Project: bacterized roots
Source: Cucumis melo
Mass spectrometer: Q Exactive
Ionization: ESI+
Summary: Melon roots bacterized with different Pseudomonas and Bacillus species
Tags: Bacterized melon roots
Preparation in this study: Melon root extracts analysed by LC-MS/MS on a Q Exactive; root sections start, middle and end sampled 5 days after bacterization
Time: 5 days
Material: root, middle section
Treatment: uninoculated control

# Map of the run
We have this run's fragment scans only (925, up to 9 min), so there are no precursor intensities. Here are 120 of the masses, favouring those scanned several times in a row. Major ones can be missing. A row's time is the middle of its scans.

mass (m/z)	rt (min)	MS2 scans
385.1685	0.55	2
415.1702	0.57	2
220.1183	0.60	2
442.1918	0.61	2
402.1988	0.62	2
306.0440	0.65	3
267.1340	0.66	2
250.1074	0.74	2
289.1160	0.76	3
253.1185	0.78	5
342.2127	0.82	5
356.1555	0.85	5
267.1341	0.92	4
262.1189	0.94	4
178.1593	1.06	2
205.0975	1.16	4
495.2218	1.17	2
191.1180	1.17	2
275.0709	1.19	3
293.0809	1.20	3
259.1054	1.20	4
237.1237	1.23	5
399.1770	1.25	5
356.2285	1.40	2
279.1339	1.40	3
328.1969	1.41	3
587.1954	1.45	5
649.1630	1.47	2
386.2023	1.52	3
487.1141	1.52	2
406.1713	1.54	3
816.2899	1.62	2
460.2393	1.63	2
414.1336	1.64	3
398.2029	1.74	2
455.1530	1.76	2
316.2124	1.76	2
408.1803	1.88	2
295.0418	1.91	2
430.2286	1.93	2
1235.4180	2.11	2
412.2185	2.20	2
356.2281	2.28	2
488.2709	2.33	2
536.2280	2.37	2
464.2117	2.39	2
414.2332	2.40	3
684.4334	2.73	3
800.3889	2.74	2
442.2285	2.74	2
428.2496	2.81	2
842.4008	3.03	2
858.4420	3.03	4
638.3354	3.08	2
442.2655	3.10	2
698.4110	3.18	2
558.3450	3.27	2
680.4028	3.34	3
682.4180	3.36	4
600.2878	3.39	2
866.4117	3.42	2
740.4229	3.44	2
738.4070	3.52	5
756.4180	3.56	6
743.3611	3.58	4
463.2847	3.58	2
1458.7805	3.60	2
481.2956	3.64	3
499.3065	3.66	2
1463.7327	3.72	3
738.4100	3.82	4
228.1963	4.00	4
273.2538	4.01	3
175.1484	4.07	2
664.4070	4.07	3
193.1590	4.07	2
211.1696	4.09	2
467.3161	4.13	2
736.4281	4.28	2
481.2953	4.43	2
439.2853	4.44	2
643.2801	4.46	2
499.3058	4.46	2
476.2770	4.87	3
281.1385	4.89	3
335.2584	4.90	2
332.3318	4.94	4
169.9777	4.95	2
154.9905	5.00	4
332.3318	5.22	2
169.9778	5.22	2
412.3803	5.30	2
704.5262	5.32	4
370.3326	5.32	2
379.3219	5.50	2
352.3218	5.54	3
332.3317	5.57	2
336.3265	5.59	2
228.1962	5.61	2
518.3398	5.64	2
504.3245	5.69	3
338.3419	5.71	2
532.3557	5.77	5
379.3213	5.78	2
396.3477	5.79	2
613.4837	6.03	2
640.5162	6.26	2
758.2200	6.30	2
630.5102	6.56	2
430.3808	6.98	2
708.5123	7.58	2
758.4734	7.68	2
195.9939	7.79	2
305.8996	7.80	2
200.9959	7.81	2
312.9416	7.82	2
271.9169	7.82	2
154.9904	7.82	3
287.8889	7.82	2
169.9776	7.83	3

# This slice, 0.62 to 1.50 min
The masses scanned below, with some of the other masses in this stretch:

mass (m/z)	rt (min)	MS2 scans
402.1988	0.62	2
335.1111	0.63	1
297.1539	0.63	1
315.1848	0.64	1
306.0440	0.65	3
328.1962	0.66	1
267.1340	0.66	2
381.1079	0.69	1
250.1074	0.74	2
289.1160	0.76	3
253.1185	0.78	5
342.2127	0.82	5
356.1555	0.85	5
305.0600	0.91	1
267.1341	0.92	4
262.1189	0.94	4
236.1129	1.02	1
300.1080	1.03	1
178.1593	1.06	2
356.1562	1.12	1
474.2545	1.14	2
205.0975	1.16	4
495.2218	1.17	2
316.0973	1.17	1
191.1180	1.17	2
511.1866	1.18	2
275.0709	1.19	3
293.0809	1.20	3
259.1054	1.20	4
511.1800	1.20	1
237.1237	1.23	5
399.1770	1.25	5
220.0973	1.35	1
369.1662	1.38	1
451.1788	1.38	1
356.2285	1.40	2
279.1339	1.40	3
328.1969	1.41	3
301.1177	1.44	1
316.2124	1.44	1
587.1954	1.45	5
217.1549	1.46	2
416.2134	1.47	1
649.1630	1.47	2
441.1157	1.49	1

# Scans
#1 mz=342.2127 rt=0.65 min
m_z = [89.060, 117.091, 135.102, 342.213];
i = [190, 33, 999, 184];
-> Formula candidates: C14H32NO8+, score 0.72. The first would be C14H28O8 as [M+NH4]+. Assuming C14H32NO8+: fragment formulas: 135.102 C6H15O3+, 89.060 C4H9O2+.

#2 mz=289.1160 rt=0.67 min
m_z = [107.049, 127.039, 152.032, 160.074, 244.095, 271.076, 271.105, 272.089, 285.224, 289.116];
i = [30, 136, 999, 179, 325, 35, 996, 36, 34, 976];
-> Likely formula C13H18N2O4 ([M+Na]+, ion C13H18N2NaO4+). (p = 0.97).
Candidates for C13H18N2O4 [M+Na]+, with the chance of each: 0.16 gamma-glutamyltyramine, NC(CCC(=O)NCCc1ccc(O)cc1)C(=O)O | 0.04 N5-(4-methoxybenzyl)glutamine, COc1ccc(CNC(=O)CCC(N)C(=O)O)cc1 | 0.80 something else
Annotated peaks: m/z 127.039 C6H7O3+ (loss of C7H11N2NaO) | m/z 152.032 C5H7NNaO3+ (loss of C8H11NO) | m/z 160.074 C8H11NNaO+ (loss of C5H7NO3) | m/z 244.095 C12H15NNaO3+ (loss of CH3NO) | m/z 271.105 C13H16N2NaO3+ (loss of H2O) | m/z 289.116 C13H18N2NaO4+ precursor

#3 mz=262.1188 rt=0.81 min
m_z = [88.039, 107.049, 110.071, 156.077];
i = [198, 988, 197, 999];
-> Likely formula C13H15N3O3 ([M+H]+, ion C13H16N3O3+). (p = 0.99).
Annotated peaks: m/z 88.039 C3H6NO2+ (loss of C10H10N2O) | m/z 107.049 C7H7O+ (loss of C6H9N3O2) | m/z 110.071 C5H8N3+ (loss of C8H8O3) | m/z 156.077 C6H10N3O2+ (loss of C7H6O)

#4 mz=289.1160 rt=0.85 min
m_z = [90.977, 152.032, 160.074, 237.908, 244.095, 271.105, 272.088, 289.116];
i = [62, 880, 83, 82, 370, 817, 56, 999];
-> Likely formula C13H18N2O4 ([M+Na]+, ion C13H18N2NaO4+). (p = 0.97). Class: Carboxylic acids and derivatives.
Candidates for C13H18N2O4 [M+Na]+, with the chance of each: 0.16 gamma-glutamyltyramine, NC(CCC(=O)NCCc1ccc(O)cc1)C(=O)O | 0.04 N5-(4-methoxybenzyl)glutamine, COc1ccc(CNC(=O)CCC(N)C(=O)O)cc1 | 0.80 something else
Annotated peaks: m/z 152.032 C5H7NNaO3+ (loss of C8H11NO) | m/z 160.074 C8H11NNaO+ (loss of C5H7NO3) | m/z 244.095 C12H15NNaO3+ (loss of CH3NO) | m/z 271.105 C13H16N2NaO3+ (loss of H2O) | m/z 289.116 C13H18N2NaO4+ precursor

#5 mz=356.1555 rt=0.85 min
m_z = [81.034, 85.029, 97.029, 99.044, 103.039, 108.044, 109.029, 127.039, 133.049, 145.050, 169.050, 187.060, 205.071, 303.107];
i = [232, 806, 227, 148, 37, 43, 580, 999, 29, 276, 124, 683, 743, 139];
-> Likely formula C13H22O10 ([M+NH4]+, ion C13H26NO10+). (p = 0.98).
Annotated peaks: m/z 81.034 C5H5O+ | m/z 85.029 C4H5O2+ | m/z 97.029 C5H5O2+ | m/z 99.044 C5H7O2+ | m/z 109.029 C6H5O2+ | m/z 127.039 C6H7O3+ | m/z 145.050 C6H9O4+ | m/z 169.050 C8H9O4+ | m/z 187.060 C8H11O5+ | m/z 205.071 C8H13O6+ (loss of C5H13NO4) | m/z 303.107 C13H19O8+ (loss of 2 H2O + NH3)

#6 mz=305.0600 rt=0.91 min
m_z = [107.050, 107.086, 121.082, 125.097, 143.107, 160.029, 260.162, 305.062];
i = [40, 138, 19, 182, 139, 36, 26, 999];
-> By mass alone: 107.086 C8H11+, 107.050 C7H7O+.

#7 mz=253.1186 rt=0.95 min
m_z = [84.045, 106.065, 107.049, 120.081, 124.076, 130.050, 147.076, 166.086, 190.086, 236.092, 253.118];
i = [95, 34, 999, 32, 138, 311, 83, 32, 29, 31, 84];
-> Likely formula C12H16N2O4 ([M+H]+, ion C12H17N2O4+). (p = 0.99).
Candidates for C12H16N2O4 [M+H]+, with the chance of each: 0.42 NC(CCC(=O)NCc1ccc(O)cc1)C(=O)O | 0.07 NC(CCC(=O)NCc1ccccc1O)C(=O)O | 0.51 something else
Annotated peaks: m/z 84.045 C4H6NO+ (loss of C8H11NO3) | m/z 107.049 C7H7O+ (loss of C5H10N2O3) | m/z 124.076 C7H10NO+ (loss of C5H7NO3) | m/z 130.050 C5H8NO3+ (loss of C7H9NO) | m/z 147.076 C5H11N2O3+ (loss of C7H6O) | m/z 253.118 C12H17N2O4+ precursor

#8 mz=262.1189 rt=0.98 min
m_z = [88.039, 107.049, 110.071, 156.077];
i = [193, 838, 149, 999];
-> Likely formula C13H15N3O3 ([M+H]+, ion C13H16N3O3+). (p = 0.99).
Annotated peaks: m/z 88.039 C3H6NO2+ (loss of C10H10N2O) | m/z 107.049 C7H7O+ (loss of C6H9N3O2) | m/z 110.071 C5H8N3+ (loss of C8H8O3) | m/z 156.077 C6H10N3O2+ (loss of C7H6O)

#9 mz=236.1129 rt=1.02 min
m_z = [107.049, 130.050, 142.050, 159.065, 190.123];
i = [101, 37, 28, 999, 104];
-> [M+NH4]+ of C9H14O6; a weak lead is triacetin, CC(=O)OCC(COC(C)=O)OC(C)=O or something close to it. (p = 0.52).
Candidates for C9H14O6 [M+NH4]+, with the chance of each: 0.41 triacetin, CC(=O)OCC(COC(C)=O)OC(C)=O | 0.59 something else
Annotated peaks: m/z 107.049 C7H7O+ | m/z 159.065 C7H11O4+ (loss of C2H7NO2)

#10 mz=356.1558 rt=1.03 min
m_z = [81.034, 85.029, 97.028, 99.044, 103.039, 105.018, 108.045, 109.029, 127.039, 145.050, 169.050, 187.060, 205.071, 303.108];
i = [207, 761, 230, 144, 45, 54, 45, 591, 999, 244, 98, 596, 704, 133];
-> Likely formula C13H22O10 ([M+NH4]+, ion C13H26NO10+). (p = 0.98).
Annotated peaks: m/z 81.034 C5H5O+ | m/z 85.029 C4H5O2+ | m/z 97.028 C5H5O2+ | m/z 99.044 C5H7O2+ | m/z 103.039 C4H7O3+ | m/z 105.018 C3H5O4+ | m/z 109.029 C6H5O2+ | m/z 127.039 C6H7O3+ | m/z 145.050 C6H9O4+ | m/z 169.050 C8H9O4+ | m/z 187.060 C8H11O5+ | m/z 205.071 C8H13O6+ (loss of C5H13NO4) | m/z 303.108 C13H19O8+ (loss of 2 H2O + NH3)

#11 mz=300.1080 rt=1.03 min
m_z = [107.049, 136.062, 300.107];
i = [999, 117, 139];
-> Ion formula C13H18NO7+; adduct and structure open. This scan alone may not settle the call. (p = 0.97).
Annotated peaks: m/z 107.049 C7H7O+ (loss of C6H11NO6) | m/z 300.107 C13H18NO7+ precursor

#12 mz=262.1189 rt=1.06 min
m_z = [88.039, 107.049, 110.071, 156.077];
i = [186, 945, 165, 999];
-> Likely formula C13H15N3O3 ([M+H]+, ion C13H16N3O3+). (p = 0.99).
Annotated peaks: m/z 88.039 C3H6NO2+ (loss of C10H10N2O) | m/z 107.049 C7H7O+ (loss of C6H9N3O2) | m/z 110.071 C5H8N3+ (loss of C8H8O3) | m/z 156.077 C6H10N3O2+ (loss of C7H6O)

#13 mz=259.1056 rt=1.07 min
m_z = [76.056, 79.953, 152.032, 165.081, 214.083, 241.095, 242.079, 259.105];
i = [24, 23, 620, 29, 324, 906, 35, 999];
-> Likely formula C12H16N2O3 ([M+Na]+, ion C12H16N2NaO3+). (p = 0.99).
Candidates for C12H16N2O3 [M+Na]+, with the chance of each: 0.13 2-amino-5-(benzylamino)-5-oxopentanoic acid, NC(CCC(=O)NCc1ccccc1)C(=O)O (in silico) | 0.12 2-amino-5-(4-methylanilino)-5-oxopentanoic acid, Cc1ccc(NC(=O)CCC(N)C(=O)O)cc1 | 0.75 something else
Annotated peaks: m/z 152.032 C5H7NNaO3+ (loss of C7H9N) | m/z 214.083 C11H13NNaO2+ (loss of CH3NO) | m/z 241.095 C12H14N2NaO2+ (loss of H2O) | m/z 259.105 C12H16N2NaO3+ precursor

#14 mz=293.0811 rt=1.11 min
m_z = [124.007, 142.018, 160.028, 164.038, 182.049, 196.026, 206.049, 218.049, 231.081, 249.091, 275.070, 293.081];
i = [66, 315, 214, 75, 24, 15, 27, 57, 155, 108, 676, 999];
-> Reads as calcium adduct ion (CaC12H17N2O4+). (p = 0.71)

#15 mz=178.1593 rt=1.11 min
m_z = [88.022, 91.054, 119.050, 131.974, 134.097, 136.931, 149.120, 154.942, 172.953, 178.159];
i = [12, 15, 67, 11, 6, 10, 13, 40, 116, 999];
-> Ion formula probably C12H20N+. The call may need more than this one scan.

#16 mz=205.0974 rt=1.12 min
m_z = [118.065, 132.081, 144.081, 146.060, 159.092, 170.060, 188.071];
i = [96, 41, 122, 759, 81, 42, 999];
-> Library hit: Tryptophan; C11H12N2O2; [M+H]+; C(=O)(O)C(N)Cc1c[nH]c2ccccc12. Alternative with the same formula: O=C(O)CNCc1c[nH]c2ccccc12.
Annotated peaks: m/z 118.065 C8H8N+ (loss of C3H5NO2) | m/z 132.081 C9H10N+ (loss of C2H3NO2) | m/z 144.081 C10H10N+ (loss of CH3NO2) | m/z 146.060 C9H8NO+ (loss of C2H5NO) | m/z 159.092 C10H11N2+ (loss of CH2O2) | m/z 170.060 C11H8NO+ (loss of H2O + NH3) | m/z 188.071 C11H10NO2+ (loss of NH3)

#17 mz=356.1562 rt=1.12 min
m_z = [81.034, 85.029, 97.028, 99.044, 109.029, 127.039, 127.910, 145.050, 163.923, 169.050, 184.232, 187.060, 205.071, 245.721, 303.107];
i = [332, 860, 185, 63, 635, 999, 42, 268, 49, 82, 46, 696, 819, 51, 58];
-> Likely formula C13H22O10 ([M+NH4]+, ion C13H26NO10+). (p = 0.98).
Annotated peaks: m/z 81.034 C5H5O+ | m/z 85.029 C4H5O2+ | m/z 97.028 C5H5O2+ | m/z 99.044 C5H7O2+ | m/z 109.029 C6H5O2+ | m/z 127.039 C6H7O3+ | m/z 145.050 C6H9O4+ | m/z 169.050 C8H9O4+ | m/z 187.060 C8H11O5+ | m/z 205.071 C8H13O6+ (loss of C5H13NO4) | m/z 303.107 C13H19O8+ (loss of 2 H2O + NH3)

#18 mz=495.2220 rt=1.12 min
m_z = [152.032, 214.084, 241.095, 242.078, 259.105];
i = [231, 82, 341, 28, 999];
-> Comes out with scan 13, and together they fit one molecule, C12H16N2O3, as [M+Na]+ there and [2M+Na]+ here. So this ion is probably C24H32N4NaO6+.
Annotated peaks: m/z 152.032 C5H7NNaO3+ | m/z 214.084 C11H13NNaO2+ | m/z 241.095 C12H14N2NaO2+ | m/z 259.105 C12H16N2NaO3+

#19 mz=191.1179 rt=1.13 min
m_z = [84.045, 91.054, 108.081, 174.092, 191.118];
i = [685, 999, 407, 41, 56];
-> Likely formula C11H14N2O ([M+H]+, ion C11H15N2O+). (p = 0.98).
Annotated peaks: m/z 84.045 C4H6NO+ (loss of C7H9N) | m/z 91.054 C7H7+ (loss of C4H8N2O) | m/z 108.081 C7H10N+ (loss of C4H5NO) | m/z 174.092 C11H12NO+ (loss of NH3) | m/z 191.118 C11H15N2O+ precursor

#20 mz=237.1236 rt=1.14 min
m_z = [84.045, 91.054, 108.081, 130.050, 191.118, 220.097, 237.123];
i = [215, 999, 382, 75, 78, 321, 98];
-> Elutes with scan 13, and together they fit one molecule, C12H16N2O3, as [M+Na]+ there and [M+H]+ here. The ion is then C12H17N2O3+.
Annotated peaks: m/z 84.045 C4H6NO+ (loss of C8H11NO2) | m/z 91.054 C7H7+ (loss of C5H10N2O3) | m/z 108.081 C7H10N+ (loss of C5H7NO3) | m/z 130.050 C5H8NO3+ (loss of C7H9N) | m/z 191.118 C11H15N2O+ (loss of CH2O2) | m/z 220.097 C12H14NO3+ (loss of NH3) | m/z 237.123 C12H17N2O3+ precursor

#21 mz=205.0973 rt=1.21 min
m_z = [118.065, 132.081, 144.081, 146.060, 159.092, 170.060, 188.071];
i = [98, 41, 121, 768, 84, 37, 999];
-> Putatively Tryptophan (C11H12N2O2, [M+H]+): NC(Cc1c[nH]c2ccccc12)C(=O)O Ambiguous: O=C(O)CNCc1c[nH]c2ccccc12 fits too.
Annotated peaks: m/z 118.065 C8H8N+ (loss of C3H5NO2) | m/z 132.081 C9H10N+ (loss of C2H3NO2) | m/z 144.081 C10H10N+ (loss of CH3NO2) | m/z 146.060 C9H8NO+ (loss of C2H5NO) | m/z 159.092 C10H11N2+ (loss of CH2O2) | m/z 170.060 C11H8NO+ (loss of H2O + NH3) | m/z 188.071 C11H10NO2+ (loss of NH3)

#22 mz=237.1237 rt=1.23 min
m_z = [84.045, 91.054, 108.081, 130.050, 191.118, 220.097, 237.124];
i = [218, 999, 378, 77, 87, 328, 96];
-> Appears at about the same time as scan 13, and together they fit one molecule, C12H16N2O3, as [M+Na]+ there and [M+H]+ here. The ion is then C12H17N2O3+.
Annotated peaks: m/z 84.045 C4H6NO+ (loss of C8H11NO2) | m/z 91.054 C7H7+ (loss of C5H10N2O3) | m/z 108.081 C7H10N+ (loss of C5H7NO3) | m/z 130.050 C5H8NO3+ (loss of C7H9N) | m/z 191.118 C11H15N2O+ (loss of CH2O2) | m/z 220.097 C12H14NO3+ (loss of NH3) | m/z 237.124 C12H17N2O3+ precursor

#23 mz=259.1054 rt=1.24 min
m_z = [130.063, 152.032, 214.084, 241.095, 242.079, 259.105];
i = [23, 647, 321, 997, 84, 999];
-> Likely formula C12H16N2O3 ([M+Na]+, ion C12H16N2NaO3+). (p = 0.99).
Candidates for C12H16N2O3 [M+Na]+, with the chance of each: 0.13 2-amino-5-(benzylamino)-5-oxopentanoic acid, NC(CCC(=O)NCc1ccccc1)C(=O)O (in silico) | 0.12 2-amino-5-(4-methylanilino)-5-oxopentanoic acid, Cc1ccc(NC(=O)CCC(N)C(=O)O)cc1 | 0.75 something else
Annotated peaks: m/z 152.032 C5H7NNaO3+ (loss of C7H9N) | m/z 214.084 C11H13NNaO2+ (loss of CH3NO) | m/z 241.095 C12H14N2NaO2+ (loss of H2O) | m/z 242.079 C12H13NNaO3+ (loss of NH3) | m/z 259.105 C12H16N2NaO3+ precursor

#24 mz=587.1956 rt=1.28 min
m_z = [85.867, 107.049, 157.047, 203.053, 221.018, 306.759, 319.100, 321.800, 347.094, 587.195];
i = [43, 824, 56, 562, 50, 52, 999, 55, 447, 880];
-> Likely formula C24H36O15 ([M+Na]+, ion C24H36NaO15+). (p = 0.95). Class: Fatty Acyls.
Candidates for C24H36O15 [M+Na]+, with the chance of each: 0.45 CC(C)(OC1OC(CO)C(O)C(O)C1O)C(O)C(=O)OCc1ccc(OC2OC(CO)C(O)C(O)C2O)cc1 | 0.03 CC(C)(O)C(OC1OC(CO)C(O)C(O)C1O)C(=O)OCc1ccc(OC2OC(CO)C(O)C(O)C2O)cc1 (in silico) | 0.52 something else
Annotated peaks: m/z 107.049 C7H7O+ | m/z 157.047 C5H10NaO4+ | m/z 203.053 C6H12NaO6+ | m/z 319.100 C11H20NaO9+ | m/z 347.094 C12H20NaO10+ | m/z 587.195 C24H36NaO15+ precursor

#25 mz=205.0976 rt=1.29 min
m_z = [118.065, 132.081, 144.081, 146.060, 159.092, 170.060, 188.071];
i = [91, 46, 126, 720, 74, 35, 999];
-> [M+H]+ of Tryptophan (C11H12N2O2); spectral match. NC(Cc1c[nH]c2ccccc12)C(=O)O Could also be O=C(O)CNCc1c[nH]c2ccccc12.
Annotated peaks: m/z 118.065 C8H8N+ (loss of C3H5NO2) | m/z 132.081 C9H10N+ (loss of C2H3NO2) | m/z 144.081 C10H10N+ (loss of CH3NO2) | m/z 146.060 C9H8NO+ (loss of C2H5NO) | m/z 159.092 C10H11N2+ (loss of CH2O2) | m/z 170.060 C11H8NO+ (loss of H2O + NH3) | m/z 188.071 C11H10NO2+ (loss of NH3)

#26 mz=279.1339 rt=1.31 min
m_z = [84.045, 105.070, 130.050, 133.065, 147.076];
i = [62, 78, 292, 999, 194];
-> Likely formula C14H18N2O4 ([M+H]+, ion C14H19N2O4+). (p = 0.97).
Candidates for C14H18N2O4 [M+H]+, with the chance of each: 0.08 NC(=O)CCC(NCC=Cc1ccc(O)cc1)C(=O)O (in silico) | 0.05 NC(CCC(=O)NC1CCOc2ccccc21)C(=O)O (in silico) | 0.87 something else
Annotated peaks: m/z 84.045 C4H6NO+ (loss of C10H13NO3) | m/z 105.070 C8H9+ (loss of C6H10N2O4) | m/z 130.050 C5H8NO3+ (loss of C9H11NO) | m/z 133.065 C9H9O+ (loss of C5H10N2O3) | m/z 147.076 C5H11N2O3+ (loss of C9H8O)

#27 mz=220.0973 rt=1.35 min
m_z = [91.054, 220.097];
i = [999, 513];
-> Ion formula C12H14NO3+; adduct and structure open. (p = 0.92).
Annotated peaks: m/z 91.054 C7H7+ (loss of C5H7NO3) | m/z 220.097 C12H14NO3+ precursor

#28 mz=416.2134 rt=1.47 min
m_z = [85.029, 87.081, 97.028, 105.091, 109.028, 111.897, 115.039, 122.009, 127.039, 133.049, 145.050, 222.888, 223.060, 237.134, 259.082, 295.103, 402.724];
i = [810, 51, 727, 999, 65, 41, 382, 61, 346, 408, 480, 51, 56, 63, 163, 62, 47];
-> Likely formula C16H30O11 ([M+NH4]+, ion C16H34NO11+). (p = 1.00).
Annotated peaks: m/z 85.029 C4H5O2+ | m/z 87.081 C5H11O+ | m/z 97.028 C5H5O2+ | m/z 105.091 C5H13O2+ | m/z 109.028 C6H5O2+ | m/z 115.039 C5H7O3+ | m/z 127.039 C6H7O3+ | m/z 133.049 C5H9O4+ | m/z 145.050 C6H9O4+ | m/z 223.060 C11H11O5+ | m/z 237.134 C10H21O6+ (loss of C6H13NO5)

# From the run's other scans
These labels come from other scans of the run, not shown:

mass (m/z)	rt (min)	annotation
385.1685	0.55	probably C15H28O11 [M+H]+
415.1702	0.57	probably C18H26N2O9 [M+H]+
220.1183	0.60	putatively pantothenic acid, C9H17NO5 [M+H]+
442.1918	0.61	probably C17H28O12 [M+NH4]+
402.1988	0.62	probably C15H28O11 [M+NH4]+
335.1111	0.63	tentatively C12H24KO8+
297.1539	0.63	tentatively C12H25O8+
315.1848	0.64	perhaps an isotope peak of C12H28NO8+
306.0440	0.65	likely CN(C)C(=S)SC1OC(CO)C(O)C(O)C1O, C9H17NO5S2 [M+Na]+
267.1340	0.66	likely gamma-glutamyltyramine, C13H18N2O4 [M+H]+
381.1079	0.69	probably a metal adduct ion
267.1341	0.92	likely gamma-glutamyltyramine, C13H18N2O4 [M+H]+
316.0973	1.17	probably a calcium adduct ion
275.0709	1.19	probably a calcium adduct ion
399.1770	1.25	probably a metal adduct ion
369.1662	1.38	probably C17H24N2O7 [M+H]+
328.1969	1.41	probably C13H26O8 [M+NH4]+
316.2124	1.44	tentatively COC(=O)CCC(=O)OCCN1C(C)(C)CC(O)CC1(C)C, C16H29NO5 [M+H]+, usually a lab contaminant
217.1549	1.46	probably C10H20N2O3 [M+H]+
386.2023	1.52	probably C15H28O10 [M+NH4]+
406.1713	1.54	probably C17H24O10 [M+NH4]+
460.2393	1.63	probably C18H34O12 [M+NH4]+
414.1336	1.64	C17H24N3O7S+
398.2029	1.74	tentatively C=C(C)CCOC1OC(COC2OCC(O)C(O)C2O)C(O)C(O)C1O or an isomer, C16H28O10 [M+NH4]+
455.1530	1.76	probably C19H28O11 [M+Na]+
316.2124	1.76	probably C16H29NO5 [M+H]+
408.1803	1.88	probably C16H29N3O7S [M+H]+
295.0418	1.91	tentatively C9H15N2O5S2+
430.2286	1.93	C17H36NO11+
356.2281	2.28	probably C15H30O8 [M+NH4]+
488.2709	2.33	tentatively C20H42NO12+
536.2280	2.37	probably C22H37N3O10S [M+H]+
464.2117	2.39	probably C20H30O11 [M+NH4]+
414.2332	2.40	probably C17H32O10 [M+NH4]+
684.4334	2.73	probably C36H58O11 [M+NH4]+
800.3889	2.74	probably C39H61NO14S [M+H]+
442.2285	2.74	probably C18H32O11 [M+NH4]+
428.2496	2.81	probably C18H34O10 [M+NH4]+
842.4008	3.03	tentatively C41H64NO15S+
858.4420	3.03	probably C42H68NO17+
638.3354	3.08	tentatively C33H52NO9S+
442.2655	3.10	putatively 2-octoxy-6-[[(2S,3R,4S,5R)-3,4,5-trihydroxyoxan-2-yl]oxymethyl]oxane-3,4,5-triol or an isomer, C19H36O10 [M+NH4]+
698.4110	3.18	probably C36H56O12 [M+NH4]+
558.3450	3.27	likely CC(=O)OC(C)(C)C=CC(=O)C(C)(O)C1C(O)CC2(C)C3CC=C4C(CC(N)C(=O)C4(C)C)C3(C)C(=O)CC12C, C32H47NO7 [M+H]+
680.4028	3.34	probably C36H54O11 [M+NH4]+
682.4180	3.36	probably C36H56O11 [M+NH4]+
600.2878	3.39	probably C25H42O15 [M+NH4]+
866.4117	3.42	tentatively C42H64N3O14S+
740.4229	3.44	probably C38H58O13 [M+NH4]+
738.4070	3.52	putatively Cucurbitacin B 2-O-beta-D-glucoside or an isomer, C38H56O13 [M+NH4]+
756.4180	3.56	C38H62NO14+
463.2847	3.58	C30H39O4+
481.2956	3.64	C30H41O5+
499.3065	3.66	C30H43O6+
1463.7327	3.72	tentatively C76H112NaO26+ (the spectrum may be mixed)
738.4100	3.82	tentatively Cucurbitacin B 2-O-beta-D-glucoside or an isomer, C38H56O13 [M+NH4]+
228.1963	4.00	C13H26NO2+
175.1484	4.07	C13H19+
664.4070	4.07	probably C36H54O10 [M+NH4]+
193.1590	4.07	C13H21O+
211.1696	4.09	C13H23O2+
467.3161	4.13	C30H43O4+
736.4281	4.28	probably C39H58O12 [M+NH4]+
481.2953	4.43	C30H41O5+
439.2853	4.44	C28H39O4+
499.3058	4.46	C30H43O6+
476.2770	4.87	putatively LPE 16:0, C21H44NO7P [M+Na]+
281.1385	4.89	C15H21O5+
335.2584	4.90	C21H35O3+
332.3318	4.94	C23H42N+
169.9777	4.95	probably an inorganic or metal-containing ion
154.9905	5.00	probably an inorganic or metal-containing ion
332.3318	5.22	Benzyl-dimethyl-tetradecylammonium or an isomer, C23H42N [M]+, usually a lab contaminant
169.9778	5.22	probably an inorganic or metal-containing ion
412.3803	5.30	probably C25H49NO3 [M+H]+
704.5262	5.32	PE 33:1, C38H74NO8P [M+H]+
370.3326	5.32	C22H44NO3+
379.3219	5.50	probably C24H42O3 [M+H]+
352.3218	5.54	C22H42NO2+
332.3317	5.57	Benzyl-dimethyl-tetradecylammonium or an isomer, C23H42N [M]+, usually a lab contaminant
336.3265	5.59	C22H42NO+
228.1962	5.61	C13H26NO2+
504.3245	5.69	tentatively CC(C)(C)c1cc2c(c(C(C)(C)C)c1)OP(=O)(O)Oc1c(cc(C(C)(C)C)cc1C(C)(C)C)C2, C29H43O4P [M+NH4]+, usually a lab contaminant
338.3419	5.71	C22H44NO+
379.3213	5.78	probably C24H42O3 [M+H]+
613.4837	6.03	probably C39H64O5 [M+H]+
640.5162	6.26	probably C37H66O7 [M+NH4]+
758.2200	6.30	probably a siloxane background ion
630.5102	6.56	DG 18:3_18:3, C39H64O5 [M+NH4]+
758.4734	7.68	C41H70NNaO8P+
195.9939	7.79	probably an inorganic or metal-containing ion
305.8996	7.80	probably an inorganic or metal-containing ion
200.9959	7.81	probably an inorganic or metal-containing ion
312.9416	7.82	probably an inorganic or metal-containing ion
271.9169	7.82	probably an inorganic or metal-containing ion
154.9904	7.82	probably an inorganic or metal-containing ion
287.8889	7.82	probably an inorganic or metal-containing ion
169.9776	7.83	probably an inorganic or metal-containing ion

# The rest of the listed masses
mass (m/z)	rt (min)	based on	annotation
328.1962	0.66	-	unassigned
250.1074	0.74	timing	probably [M+H-NH3]+ of the molecule that gives 267.1340 (likely gamma-glutamyltyramine)
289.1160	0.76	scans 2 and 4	probably C13H18N2O4 [M+Na]+
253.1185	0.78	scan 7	probably C12H16N2O4 [M+H]+
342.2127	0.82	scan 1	unassigned
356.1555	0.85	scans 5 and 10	probably C13H22O10 [M+NH4]+
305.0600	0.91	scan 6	unassigned
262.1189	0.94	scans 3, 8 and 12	probably C13H15N3O3 [M+H]+
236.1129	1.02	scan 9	tentatively triacetin or an isomer, C9H14O6 [M+NH4]+
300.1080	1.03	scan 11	probably C13H18NO7+
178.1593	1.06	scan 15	tentatively C12H20N+
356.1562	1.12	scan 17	probably C13H22O10 [M+NH4]+
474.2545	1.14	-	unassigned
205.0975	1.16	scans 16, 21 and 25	putatively Tryptophan or an isomer, C11H12N2O2 [M+H]+
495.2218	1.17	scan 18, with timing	probably [2M+Na]+ of the molecule that gives 259.1054 (C12H16N2O3)
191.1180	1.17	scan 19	probably C11H14N2O [M+H]+
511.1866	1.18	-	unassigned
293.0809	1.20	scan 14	probably a calcium adduct ion
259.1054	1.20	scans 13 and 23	probably C12H16N2O3 [M+Na]+
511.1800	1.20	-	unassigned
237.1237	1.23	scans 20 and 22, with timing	probably [M+H]+ of the molecule that gives 259.1054 (C12H16N2O3)
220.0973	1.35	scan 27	C12H14NO3+
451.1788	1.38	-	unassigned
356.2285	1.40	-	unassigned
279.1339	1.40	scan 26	probably C14H18N2O4 [M+H]+
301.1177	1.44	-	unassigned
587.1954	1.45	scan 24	probably C24H36O15 [M+Na]+
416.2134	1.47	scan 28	probably C16H30O11 [M+NH4]+
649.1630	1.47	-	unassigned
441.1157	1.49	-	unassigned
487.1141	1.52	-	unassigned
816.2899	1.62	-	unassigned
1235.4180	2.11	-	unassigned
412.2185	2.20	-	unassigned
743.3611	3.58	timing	probably [M+Na]+ of the molecule that gives 738.4070 (putatively Cucurbitacin B 2-O-beta-D-glucoside or an isomer)
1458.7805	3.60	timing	probably [2M+NH4]+ of the molecule that gives 738.4070 (putatively Cucurbitacin B 2-O-beta-D-glucoside or an isomer)
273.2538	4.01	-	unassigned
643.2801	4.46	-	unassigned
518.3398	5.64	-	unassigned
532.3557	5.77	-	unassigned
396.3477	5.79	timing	probably [M+NH4]+ of the molecule that gives 379.3213 (C24H42O3)
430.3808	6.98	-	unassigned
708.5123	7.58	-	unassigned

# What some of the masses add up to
- At 0.66 min, 2 masses probably come from one molecule, likely gamma-glutamyltyramine (C13H18N2O4): 267.1340 [M+H]+ and 250.1074 [M+H-NH3]+.
- At 1.20 min, 3 masses probably come from one molecule, C12H16N2O3: 259.1054 [M+Na]+, 237.1237 [M+H]+ and 495.2218 [2M+Na]+.
- At 3.52 min, 3 masses probably come from one molecule, putatively Cucurbitacin B 2-O-beta-D-glucoside or an isomer (C38H56O13): 738.4070 [M+NH4]+, 743.3611 [M+Na]+ and 1458.7805 [2M+NH4]+.
- At 5.78 min, 2 masses probably come from one molecule, C24H42O3: 379.3213 [M+H]+ and 396.3477 [M+NH4]+.